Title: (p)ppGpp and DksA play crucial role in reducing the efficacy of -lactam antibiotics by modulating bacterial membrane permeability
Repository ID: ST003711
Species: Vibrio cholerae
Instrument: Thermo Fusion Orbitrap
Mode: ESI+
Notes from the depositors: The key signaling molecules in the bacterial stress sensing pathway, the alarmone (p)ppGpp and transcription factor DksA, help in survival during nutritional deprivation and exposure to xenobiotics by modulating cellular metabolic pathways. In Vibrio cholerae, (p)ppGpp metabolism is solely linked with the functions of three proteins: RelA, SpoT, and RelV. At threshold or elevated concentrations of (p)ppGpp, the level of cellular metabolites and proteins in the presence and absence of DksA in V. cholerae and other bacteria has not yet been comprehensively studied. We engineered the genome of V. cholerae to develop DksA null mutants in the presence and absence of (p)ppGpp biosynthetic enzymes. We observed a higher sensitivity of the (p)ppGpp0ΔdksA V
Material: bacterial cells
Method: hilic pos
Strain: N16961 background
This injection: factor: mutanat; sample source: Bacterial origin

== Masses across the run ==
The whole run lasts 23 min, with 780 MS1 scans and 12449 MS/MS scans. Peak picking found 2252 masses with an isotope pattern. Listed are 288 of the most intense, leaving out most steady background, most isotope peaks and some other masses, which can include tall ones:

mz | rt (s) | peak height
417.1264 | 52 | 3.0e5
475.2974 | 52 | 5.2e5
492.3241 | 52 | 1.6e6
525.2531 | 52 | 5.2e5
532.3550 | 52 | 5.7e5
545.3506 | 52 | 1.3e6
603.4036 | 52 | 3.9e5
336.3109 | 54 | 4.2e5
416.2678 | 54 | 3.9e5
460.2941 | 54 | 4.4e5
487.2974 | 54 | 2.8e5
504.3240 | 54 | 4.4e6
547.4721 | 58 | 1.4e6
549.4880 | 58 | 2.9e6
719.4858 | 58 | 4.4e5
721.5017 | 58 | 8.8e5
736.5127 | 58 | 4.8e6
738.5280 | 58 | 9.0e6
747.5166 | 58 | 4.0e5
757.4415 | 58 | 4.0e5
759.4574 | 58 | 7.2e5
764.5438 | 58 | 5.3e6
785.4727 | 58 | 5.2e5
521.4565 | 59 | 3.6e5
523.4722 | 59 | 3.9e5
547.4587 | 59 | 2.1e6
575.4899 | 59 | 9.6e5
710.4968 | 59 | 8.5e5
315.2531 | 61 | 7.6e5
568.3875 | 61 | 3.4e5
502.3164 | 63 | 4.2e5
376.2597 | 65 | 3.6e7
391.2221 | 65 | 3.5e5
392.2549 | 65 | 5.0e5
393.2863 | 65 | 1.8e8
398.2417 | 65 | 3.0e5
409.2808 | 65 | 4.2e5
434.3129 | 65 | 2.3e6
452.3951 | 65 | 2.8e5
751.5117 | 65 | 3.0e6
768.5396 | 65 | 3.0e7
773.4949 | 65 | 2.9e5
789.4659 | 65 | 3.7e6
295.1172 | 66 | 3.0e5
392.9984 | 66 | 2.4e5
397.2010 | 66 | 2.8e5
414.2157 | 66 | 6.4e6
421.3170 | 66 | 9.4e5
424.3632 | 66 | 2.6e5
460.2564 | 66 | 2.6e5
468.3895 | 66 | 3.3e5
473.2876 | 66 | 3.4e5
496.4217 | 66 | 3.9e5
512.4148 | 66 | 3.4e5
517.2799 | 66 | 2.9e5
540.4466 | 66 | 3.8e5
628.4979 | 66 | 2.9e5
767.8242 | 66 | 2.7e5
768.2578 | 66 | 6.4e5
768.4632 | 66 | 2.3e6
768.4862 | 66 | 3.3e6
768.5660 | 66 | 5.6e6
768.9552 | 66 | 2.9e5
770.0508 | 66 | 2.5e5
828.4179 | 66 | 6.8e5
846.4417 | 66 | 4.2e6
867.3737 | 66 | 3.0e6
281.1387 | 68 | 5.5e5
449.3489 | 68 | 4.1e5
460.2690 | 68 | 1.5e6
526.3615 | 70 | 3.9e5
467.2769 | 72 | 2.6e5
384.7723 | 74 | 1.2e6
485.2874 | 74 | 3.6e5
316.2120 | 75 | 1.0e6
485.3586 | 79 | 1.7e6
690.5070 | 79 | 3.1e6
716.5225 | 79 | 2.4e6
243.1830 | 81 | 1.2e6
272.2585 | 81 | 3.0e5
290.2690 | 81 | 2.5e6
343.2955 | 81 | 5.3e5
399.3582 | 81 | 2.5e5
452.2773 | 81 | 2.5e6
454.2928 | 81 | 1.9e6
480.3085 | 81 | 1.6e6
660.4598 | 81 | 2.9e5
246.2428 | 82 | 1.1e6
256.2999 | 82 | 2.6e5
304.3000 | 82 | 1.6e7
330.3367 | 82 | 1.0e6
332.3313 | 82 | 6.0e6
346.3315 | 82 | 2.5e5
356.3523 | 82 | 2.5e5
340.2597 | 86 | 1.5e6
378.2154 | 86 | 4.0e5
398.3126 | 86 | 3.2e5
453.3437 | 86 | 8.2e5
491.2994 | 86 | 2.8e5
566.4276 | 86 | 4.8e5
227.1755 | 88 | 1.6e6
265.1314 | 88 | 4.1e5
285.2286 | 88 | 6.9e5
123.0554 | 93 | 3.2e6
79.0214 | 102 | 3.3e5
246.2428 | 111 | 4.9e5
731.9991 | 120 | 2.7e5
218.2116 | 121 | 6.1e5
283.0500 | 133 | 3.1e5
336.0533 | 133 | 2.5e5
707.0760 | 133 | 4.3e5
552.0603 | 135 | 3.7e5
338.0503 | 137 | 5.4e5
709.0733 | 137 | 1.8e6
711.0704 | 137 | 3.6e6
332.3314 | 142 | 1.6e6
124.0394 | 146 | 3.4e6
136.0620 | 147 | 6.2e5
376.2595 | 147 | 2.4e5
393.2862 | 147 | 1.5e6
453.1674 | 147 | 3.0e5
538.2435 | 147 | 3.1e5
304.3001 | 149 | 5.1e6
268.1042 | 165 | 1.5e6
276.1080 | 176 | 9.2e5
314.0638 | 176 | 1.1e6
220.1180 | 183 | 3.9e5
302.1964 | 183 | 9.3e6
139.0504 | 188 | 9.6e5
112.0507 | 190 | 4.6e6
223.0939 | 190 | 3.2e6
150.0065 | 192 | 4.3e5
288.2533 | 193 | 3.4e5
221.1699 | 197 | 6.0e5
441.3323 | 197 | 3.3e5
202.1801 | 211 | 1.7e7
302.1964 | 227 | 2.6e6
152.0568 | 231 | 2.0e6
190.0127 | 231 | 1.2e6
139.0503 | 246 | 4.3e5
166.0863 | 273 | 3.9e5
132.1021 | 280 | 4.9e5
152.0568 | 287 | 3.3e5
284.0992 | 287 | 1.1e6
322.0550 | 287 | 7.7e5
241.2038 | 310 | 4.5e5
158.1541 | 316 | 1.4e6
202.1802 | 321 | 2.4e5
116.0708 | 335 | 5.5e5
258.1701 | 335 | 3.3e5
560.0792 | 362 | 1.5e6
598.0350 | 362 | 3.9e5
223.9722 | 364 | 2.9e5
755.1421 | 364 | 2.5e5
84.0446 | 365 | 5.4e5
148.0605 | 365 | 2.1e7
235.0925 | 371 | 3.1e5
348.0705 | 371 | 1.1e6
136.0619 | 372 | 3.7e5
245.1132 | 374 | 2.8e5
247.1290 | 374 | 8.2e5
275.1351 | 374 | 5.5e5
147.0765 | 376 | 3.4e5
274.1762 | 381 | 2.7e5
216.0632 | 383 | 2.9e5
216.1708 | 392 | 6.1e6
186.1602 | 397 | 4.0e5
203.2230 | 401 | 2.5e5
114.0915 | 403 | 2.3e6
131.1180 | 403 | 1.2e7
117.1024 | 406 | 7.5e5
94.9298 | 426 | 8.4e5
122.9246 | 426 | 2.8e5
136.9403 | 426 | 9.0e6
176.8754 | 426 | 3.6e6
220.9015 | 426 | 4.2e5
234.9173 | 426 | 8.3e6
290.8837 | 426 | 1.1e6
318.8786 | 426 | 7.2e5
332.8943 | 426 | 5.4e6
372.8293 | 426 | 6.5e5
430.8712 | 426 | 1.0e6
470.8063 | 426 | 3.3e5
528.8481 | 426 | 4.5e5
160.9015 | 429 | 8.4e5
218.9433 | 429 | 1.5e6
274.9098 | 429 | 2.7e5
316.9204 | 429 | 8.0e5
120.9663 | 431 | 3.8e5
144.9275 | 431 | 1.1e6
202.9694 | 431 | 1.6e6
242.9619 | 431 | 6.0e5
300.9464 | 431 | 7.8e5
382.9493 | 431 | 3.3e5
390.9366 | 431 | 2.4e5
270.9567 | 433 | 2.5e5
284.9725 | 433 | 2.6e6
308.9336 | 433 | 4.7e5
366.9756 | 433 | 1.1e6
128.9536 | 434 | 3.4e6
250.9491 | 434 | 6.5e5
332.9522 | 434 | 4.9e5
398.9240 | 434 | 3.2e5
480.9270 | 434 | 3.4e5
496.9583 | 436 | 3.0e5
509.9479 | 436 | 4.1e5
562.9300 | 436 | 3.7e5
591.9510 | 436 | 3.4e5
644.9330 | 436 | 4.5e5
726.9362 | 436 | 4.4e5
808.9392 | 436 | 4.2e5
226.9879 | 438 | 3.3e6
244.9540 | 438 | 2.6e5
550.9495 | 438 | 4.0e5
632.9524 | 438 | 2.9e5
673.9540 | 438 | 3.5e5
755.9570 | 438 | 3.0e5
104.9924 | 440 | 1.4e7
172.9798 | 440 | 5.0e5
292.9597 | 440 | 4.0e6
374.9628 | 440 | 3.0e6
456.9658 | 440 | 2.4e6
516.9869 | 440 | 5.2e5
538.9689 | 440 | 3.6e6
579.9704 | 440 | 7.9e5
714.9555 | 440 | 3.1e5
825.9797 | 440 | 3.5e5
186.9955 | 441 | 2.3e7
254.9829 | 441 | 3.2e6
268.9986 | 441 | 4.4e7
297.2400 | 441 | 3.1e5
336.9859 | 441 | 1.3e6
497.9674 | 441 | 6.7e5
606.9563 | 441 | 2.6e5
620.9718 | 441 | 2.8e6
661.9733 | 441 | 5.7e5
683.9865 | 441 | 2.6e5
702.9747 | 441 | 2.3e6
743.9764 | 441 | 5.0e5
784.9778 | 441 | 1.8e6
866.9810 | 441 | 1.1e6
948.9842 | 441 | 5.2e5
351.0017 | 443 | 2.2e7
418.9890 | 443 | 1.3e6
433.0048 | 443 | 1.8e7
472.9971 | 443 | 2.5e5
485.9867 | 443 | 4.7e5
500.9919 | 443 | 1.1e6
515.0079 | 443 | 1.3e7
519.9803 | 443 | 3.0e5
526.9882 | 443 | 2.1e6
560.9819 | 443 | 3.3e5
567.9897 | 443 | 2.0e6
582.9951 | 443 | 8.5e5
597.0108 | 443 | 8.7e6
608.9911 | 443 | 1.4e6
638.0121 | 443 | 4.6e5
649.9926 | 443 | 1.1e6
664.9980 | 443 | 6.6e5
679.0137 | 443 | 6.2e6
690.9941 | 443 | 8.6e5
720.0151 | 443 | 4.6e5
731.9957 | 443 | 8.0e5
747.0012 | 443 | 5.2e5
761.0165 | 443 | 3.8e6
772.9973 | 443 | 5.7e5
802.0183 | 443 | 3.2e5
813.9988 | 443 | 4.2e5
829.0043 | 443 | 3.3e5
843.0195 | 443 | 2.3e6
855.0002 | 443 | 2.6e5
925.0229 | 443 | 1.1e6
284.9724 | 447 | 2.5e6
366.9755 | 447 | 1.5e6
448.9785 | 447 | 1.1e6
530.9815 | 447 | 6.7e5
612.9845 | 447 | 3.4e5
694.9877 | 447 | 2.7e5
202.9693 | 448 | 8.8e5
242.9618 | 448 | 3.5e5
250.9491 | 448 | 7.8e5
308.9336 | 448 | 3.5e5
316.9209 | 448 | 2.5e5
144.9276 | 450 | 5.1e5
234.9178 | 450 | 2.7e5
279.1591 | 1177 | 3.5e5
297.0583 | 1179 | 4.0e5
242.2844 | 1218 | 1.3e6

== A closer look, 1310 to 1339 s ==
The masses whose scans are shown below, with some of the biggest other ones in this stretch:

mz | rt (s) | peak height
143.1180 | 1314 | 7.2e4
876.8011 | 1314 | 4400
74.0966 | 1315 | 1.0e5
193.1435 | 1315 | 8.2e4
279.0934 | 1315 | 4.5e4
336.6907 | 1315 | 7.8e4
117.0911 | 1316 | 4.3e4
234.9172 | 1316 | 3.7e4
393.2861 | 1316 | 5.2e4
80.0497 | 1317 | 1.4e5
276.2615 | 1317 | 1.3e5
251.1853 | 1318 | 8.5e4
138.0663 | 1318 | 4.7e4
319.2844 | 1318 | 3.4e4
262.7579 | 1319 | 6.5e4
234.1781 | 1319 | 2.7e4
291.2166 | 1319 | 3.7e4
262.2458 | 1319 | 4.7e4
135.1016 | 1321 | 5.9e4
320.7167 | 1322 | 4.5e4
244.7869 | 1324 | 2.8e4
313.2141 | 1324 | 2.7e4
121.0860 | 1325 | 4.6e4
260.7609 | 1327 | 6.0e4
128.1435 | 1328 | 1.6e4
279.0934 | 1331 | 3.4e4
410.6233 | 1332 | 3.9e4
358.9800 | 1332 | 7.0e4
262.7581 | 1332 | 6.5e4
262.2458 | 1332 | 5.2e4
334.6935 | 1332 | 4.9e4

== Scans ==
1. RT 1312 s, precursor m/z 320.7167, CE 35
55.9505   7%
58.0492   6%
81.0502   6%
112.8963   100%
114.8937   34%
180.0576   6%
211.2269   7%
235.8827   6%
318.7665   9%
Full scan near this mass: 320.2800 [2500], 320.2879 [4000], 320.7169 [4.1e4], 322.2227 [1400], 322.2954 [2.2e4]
Likely inorganic or metal-containing ion. Estimated probability 0.65.

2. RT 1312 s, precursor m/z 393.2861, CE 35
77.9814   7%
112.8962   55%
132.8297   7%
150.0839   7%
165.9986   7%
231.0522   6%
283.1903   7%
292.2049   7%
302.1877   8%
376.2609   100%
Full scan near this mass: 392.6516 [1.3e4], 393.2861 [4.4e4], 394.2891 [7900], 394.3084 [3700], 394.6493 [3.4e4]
Tentative composition C21H37N4O3+. A better scan would help confirm this. Estimated probability 0.72.
Annotated peaks: m/z 376.2609 C21H34N3O3+

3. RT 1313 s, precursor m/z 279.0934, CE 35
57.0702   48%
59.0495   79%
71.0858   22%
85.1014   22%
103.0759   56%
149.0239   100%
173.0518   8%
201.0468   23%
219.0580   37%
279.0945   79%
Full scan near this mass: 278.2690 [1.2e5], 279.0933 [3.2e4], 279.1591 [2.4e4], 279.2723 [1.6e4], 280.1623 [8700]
Tentative composition C18H16OP+. The spectrum may be mixed.

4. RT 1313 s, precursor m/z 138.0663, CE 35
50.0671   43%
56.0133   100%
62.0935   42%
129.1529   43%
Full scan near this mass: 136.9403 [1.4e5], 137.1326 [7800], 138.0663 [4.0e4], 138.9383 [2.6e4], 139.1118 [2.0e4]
The ion is C6H8N3O+. Some main peaks are unassigned, so the spectrum may be mixed.

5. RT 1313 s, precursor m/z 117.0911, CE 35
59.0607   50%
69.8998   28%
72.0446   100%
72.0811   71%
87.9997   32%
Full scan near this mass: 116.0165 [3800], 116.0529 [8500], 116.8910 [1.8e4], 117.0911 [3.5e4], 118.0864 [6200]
Tentative composition C6H13O2+. May be an in-source fragment. Some main peaks are unassigned, so the spectrum may be mixed.

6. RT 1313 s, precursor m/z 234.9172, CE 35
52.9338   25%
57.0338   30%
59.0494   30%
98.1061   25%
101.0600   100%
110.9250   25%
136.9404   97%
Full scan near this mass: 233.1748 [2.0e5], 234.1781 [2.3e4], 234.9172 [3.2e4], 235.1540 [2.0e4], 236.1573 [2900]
Neutral losses: H3PO4 to 136.9404. The spectrum may be mixed.

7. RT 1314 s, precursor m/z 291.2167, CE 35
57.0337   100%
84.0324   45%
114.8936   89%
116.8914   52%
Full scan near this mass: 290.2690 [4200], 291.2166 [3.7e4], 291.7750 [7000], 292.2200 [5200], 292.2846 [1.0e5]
Tentative composition C15H31O5+. A better scan would help confirm this. Some main peaks are unassigned, so the spectrum may be mixed.

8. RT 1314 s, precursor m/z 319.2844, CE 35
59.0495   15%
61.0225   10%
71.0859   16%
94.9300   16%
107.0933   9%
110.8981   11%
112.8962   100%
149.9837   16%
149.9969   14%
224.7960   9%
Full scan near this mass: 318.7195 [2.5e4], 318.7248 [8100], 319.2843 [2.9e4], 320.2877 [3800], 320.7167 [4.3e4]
No confident match or formula. The spectrum may be mixed.

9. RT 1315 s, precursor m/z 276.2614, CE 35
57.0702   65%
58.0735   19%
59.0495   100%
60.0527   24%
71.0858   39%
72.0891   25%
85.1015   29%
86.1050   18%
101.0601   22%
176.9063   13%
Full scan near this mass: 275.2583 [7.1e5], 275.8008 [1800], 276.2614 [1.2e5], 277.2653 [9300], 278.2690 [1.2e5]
C16H35O3+; most likely C16H34O3 as [M+H]+. No structure assigned. What was isolated is the M+1 isotope of that ion. Estimated probability 0.92.

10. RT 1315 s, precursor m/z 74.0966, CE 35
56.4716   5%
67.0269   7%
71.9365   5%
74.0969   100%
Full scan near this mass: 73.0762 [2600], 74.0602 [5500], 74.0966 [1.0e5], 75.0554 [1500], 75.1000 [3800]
Tentative composition C4H12N+. May be an in-source fragment.

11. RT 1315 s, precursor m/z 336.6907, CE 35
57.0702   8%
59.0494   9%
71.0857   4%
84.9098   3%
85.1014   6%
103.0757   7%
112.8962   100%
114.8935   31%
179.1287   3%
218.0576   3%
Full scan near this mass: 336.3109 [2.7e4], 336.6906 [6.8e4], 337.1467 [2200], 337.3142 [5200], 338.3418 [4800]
Likely inorganic or metal-containing ion. Estimated probability 0.80.

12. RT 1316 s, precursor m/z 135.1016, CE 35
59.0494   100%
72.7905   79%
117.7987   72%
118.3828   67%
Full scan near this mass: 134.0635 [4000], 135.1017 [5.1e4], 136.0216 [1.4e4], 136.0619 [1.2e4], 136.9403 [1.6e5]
The ion is C6H15O3+. A better scan would help confirm this. Some main peaks are unassigned, so the spectrum may be mixed.

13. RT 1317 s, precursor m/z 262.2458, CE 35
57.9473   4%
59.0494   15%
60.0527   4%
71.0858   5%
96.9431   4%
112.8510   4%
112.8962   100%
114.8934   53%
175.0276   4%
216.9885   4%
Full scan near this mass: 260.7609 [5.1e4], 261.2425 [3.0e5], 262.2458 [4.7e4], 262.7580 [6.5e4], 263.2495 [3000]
The ion is C15H33O3+. What was isolated is the M+1 isotope of that ion. The spectrum may be mixed.

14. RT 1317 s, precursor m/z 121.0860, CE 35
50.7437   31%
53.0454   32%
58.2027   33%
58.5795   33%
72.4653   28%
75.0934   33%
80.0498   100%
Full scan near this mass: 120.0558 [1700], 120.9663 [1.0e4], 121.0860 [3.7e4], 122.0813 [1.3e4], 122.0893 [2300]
Tentative composition C5H13O3+. Some main peaks are unassigned, so the spectrum may be mixed.

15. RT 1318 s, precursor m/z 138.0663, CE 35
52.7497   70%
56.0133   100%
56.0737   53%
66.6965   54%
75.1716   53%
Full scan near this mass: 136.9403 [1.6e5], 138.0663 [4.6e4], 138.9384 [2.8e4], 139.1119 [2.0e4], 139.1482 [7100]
The ion is C6H8N3O+. A better scan would help confirm this. Some main peaks are unassigned, so the spectrum may be mixed.

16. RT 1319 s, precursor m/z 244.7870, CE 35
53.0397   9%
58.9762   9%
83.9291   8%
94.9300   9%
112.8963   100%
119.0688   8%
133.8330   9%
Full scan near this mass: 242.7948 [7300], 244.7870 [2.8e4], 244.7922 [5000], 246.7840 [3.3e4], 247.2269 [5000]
Likely inorganic or metal-containing ion. A better scan would help confirm this. Estimated probability 0.78.

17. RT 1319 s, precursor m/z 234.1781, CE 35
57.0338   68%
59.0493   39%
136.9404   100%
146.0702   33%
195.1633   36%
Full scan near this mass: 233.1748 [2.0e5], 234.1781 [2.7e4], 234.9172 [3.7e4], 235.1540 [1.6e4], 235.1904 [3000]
Tentative composition C12H25O4+. What was isolated is the M+1 isotope of that ion. The spectrum may be mixed.

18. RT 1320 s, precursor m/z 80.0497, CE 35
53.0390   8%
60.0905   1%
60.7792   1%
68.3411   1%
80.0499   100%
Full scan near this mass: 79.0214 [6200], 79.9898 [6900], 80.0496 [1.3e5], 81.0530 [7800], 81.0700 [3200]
The ion is C5H6N+. A better scan would help confirm this. Estimated probability 0.98.
Annotated peaks: m/z 80.0499 precursor; m/z 53.0390 C4H5+

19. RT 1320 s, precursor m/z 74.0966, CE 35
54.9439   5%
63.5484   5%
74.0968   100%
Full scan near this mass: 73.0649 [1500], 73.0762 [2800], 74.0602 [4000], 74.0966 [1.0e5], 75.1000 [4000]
The ion is C4H12N+. A better scan would help confirm this.

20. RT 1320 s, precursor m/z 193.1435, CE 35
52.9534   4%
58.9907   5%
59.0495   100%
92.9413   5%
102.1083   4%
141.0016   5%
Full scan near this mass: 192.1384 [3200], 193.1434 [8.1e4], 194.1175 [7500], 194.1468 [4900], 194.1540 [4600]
Tentative composition C9H21O4+. Estimated probability 0.88.
Annotated peaks: m/z 59.0495 C3H7O+

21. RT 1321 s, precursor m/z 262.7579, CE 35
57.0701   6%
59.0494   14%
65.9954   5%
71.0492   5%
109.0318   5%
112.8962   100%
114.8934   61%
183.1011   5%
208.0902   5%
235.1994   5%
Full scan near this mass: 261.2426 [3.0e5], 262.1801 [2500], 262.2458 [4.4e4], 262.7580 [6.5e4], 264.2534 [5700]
No confident match or formula.

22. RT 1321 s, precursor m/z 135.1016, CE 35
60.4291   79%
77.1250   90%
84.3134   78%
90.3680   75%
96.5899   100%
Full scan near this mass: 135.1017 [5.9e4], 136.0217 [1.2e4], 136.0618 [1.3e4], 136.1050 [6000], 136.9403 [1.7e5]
The ion is C6H15O3+. A better scan would help confirm this. Some main peaks are unassigned, so the spectrum may be mixed.

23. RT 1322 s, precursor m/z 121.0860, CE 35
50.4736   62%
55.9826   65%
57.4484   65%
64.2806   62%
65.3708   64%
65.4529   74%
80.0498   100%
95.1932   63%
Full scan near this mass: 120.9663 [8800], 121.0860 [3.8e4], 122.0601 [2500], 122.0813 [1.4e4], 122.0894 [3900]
Tentative composition C5H13O3+. A better scan would help confirm this. Some main peaks are unassigned, so the spectrum may be mixed.

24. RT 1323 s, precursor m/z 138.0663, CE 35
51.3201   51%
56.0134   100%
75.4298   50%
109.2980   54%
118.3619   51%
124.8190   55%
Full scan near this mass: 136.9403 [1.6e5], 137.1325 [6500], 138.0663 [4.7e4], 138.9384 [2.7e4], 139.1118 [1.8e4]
The ion is C6H8N3O+. A better scan would help confirm this. Some main peaks are unassigned, so the spectrum may be mixed.

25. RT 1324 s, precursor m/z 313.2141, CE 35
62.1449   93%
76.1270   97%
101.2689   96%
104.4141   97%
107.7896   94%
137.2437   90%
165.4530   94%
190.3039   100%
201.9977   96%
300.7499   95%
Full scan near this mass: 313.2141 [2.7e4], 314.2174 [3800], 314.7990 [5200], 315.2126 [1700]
The ion is C16H34KO3+. This ion alone may not settle the call. Some main peaks are unassigned, so the spectrum may be mixed.

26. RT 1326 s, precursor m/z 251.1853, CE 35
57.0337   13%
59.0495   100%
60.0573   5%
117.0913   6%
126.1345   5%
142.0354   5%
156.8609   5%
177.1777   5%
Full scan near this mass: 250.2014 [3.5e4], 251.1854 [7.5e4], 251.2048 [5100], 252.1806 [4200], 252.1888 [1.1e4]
[M+H]+ of C12H26O5; a weak lead is Tetrapropylene glycol, CC(O)COC(C)COC(C)COC(C)CO or something close to it. Estimated probability 0.51. Likely class: Organooxygen compounds.
Annotated peaks: m/z 117.0913 C6H13O2+; m/z 59.0495 C3H7O+; m/z 57.0337 C3H5O+
Ranked candidates for C12H26O5 [M+H]+: Tetrapropylene glycol, CC(O)COC(C)COC(C)COC(C)CO: 0.32; CC(O)COCC(C)OC(C)COCC(C)O: 0.07; 1-[2-[2-(2-hydroxypropoxy)propoxy]propoxy]propan-2-ol, CC(O)COCC(C)OCC(C)OCC(C)O: 0.06; 3-[3-[3-(3-hydroxypropoxy)propoxy]propoxy]propan-1-ol, OCCCOCCCOCCCOCCCO: 0.04; not listed: 0.51

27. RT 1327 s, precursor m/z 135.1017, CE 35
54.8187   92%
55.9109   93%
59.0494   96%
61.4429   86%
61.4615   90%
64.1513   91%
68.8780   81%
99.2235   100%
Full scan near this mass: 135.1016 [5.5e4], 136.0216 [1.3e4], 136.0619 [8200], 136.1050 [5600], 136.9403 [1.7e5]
The ion is C6H15O3+. A better scan would help confirm this. Some main peaks are unassigned, so the spectrum may be mixed.

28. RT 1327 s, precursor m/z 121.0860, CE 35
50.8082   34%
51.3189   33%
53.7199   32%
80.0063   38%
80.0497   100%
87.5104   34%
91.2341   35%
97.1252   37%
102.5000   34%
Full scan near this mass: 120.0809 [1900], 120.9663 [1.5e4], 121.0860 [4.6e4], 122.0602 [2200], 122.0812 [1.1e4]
C5H13O3+; most likely C5H12O3 as [M+H]+. No structure assigned. Some main peaks are unassigned, so the spectrum may be mixed.

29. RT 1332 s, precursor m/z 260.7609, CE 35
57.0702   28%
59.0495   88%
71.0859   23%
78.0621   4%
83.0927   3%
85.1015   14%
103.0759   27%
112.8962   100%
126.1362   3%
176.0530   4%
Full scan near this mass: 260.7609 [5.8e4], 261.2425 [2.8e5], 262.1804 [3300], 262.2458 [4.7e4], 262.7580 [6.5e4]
No confident match or formula. The spectrum may be mixed.

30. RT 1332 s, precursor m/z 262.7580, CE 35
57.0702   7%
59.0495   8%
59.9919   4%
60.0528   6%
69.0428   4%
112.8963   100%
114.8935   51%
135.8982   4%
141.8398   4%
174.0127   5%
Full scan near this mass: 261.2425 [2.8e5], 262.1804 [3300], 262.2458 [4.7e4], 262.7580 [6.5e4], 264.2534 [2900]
No annotation.

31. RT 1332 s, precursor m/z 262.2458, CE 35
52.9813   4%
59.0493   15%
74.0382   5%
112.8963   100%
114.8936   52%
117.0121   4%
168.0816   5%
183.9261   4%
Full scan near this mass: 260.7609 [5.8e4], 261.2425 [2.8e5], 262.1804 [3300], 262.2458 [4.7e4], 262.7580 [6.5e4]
The ion is C15H33O3+. What was isolated is the M+1 isotope of that ion. The spectrum may be mixed.

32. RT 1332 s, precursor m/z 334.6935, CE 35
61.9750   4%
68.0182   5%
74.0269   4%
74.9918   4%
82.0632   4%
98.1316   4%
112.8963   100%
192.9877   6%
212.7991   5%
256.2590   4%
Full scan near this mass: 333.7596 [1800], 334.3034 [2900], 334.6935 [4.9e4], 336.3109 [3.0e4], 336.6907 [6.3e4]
Likely inorganic or metal-containing ion. Estimated probability 0.65.

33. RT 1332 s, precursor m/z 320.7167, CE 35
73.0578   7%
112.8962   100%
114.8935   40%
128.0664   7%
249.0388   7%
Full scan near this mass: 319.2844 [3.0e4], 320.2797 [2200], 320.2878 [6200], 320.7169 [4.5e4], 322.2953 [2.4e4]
Likely inorganic or metal-containing ion. Estimated probability 0.65.

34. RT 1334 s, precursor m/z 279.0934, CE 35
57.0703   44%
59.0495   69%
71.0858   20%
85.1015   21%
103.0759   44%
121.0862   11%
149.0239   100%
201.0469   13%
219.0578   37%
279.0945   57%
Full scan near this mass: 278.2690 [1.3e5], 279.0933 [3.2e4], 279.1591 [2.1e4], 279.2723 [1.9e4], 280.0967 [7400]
Tentative composition C18H16OP+. The spectrum may be mixed.

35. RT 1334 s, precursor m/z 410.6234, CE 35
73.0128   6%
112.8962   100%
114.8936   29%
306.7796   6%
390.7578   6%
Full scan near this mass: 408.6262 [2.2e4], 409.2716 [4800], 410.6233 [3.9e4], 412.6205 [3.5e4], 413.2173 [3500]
Likely inorganic or metal-containing ion. Estimated probability 0.65.

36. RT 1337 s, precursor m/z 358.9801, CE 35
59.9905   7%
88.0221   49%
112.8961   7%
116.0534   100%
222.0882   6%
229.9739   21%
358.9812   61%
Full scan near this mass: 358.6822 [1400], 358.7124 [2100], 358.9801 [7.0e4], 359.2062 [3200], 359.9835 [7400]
Reads as aluminium adduct ion (AlC15H8O7S+). Estimated probability 0.62.

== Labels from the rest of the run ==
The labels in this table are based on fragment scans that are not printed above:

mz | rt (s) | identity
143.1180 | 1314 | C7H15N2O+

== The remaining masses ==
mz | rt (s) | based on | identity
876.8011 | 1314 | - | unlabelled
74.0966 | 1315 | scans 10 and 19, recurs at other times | tentatively C4H12N+ (perhaps background, or a peak's tail)
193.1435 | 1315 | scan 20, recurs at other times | tentatively C9H21O4+ (perhaps background, or a peak's tail)
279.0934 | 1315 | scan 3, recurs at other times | tentatively C18H16OP+ (the spectrum may be mixed) (perhaps background, or a peak's tail)
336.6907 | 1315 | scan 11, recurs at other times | probably an inorganic or metal-containing ion (perhaps background, or a peak's tail)
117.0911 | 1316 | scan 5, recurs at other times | tentatively C6H13O2+ (the spectrum may be mixed) (perhaps background, or a peak's tail)
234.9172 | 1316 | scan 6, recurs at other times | unlabelled (perhaps background, or a peak's tail)
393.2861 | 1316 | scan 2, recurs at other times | tentatively C21H37N4O3+ (perhaps background, or a peak's tail)
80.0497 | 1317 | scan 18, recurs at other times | probably C5H6N+ (perhaps background, or a peak's tail)
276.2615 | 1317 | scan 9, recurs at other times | perhaps an isotope peak of C16H35O3+ (perhaps background, or a peak's tail)
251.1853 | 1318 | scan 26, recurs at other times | tentatively Tetrapropylene glycol or an isomer, C12H26O5 [M+H]+, usually a lab contaminant (perhaps background, or a peak's tail)
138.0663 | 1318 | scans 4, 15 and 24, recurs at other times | probably C6H8N3O+ (the spectrum may be mixed) (perhaps background, or a peak's tail)
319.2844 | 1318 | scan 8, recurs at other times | unlabelled (perhaps background, or a peak's tail)
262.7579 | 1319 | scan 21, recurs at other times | unlabelled (perhaps background, or a peak's tail)
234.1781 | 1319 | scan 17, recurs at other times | perhaps an isotope peak of C12H25O4+ (perhaps background, or a peak's tail)
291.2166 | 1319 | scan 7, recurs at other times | tentatively C15H31O5+ (the spectrum may be mixed) (perhaps background, or a peak's tail)
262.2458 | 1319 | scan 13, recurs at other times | perhaps an isotope peak of C15H33O3+ (perhaps background, or a peak's tail)
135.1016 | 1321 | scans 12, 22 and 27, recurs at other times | probably C6H15O3+ (the spectrum may be mixed) (perhaps background, or a peak's tail)
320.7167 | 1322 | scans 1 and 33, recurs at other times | probably an inorganic or metal-containing ion (perhaps background, or a peak's tail)
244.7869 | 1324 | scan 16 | probably an inorganic or metal-containing ion
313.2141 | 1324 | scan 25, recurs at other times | probably C16H34KO3+ (the spectrum may be mixed) (perhaps background, or a peak's tail)
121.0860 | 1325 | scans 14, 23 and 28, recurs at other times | probably C5H12O3 [M+H]+ (the spectrum may be mixed) (perhaps background, or a peak's tail)
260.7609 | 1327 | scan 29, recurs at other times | unlabelled (perhaps background, or a peak's tail)
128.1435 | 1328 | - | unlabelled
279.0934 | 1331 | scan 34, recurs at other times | tentatively C18H16OP+ (the spectrum may be mixed) (perhaps background, or a peak's tail)
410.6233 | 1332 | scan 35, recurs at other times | probably an inorganic or metal-containing ion (perhaps background, or a peak's tail)
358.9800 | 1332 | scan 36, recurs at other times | probably an aluminium adduct ion (perhaps background, or a peak's tail)
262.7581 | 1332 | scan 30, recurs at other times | unlabelled (perhaps background, or a peak's tail)
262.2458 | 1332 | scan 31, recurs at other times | perhaps an isotope peak of C15H33O3+ (perhaps background, or a peak's tail)
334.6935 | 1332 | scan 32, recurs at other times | probably an inorganic or metal-containing ion (perhaps background, or a peak's tail)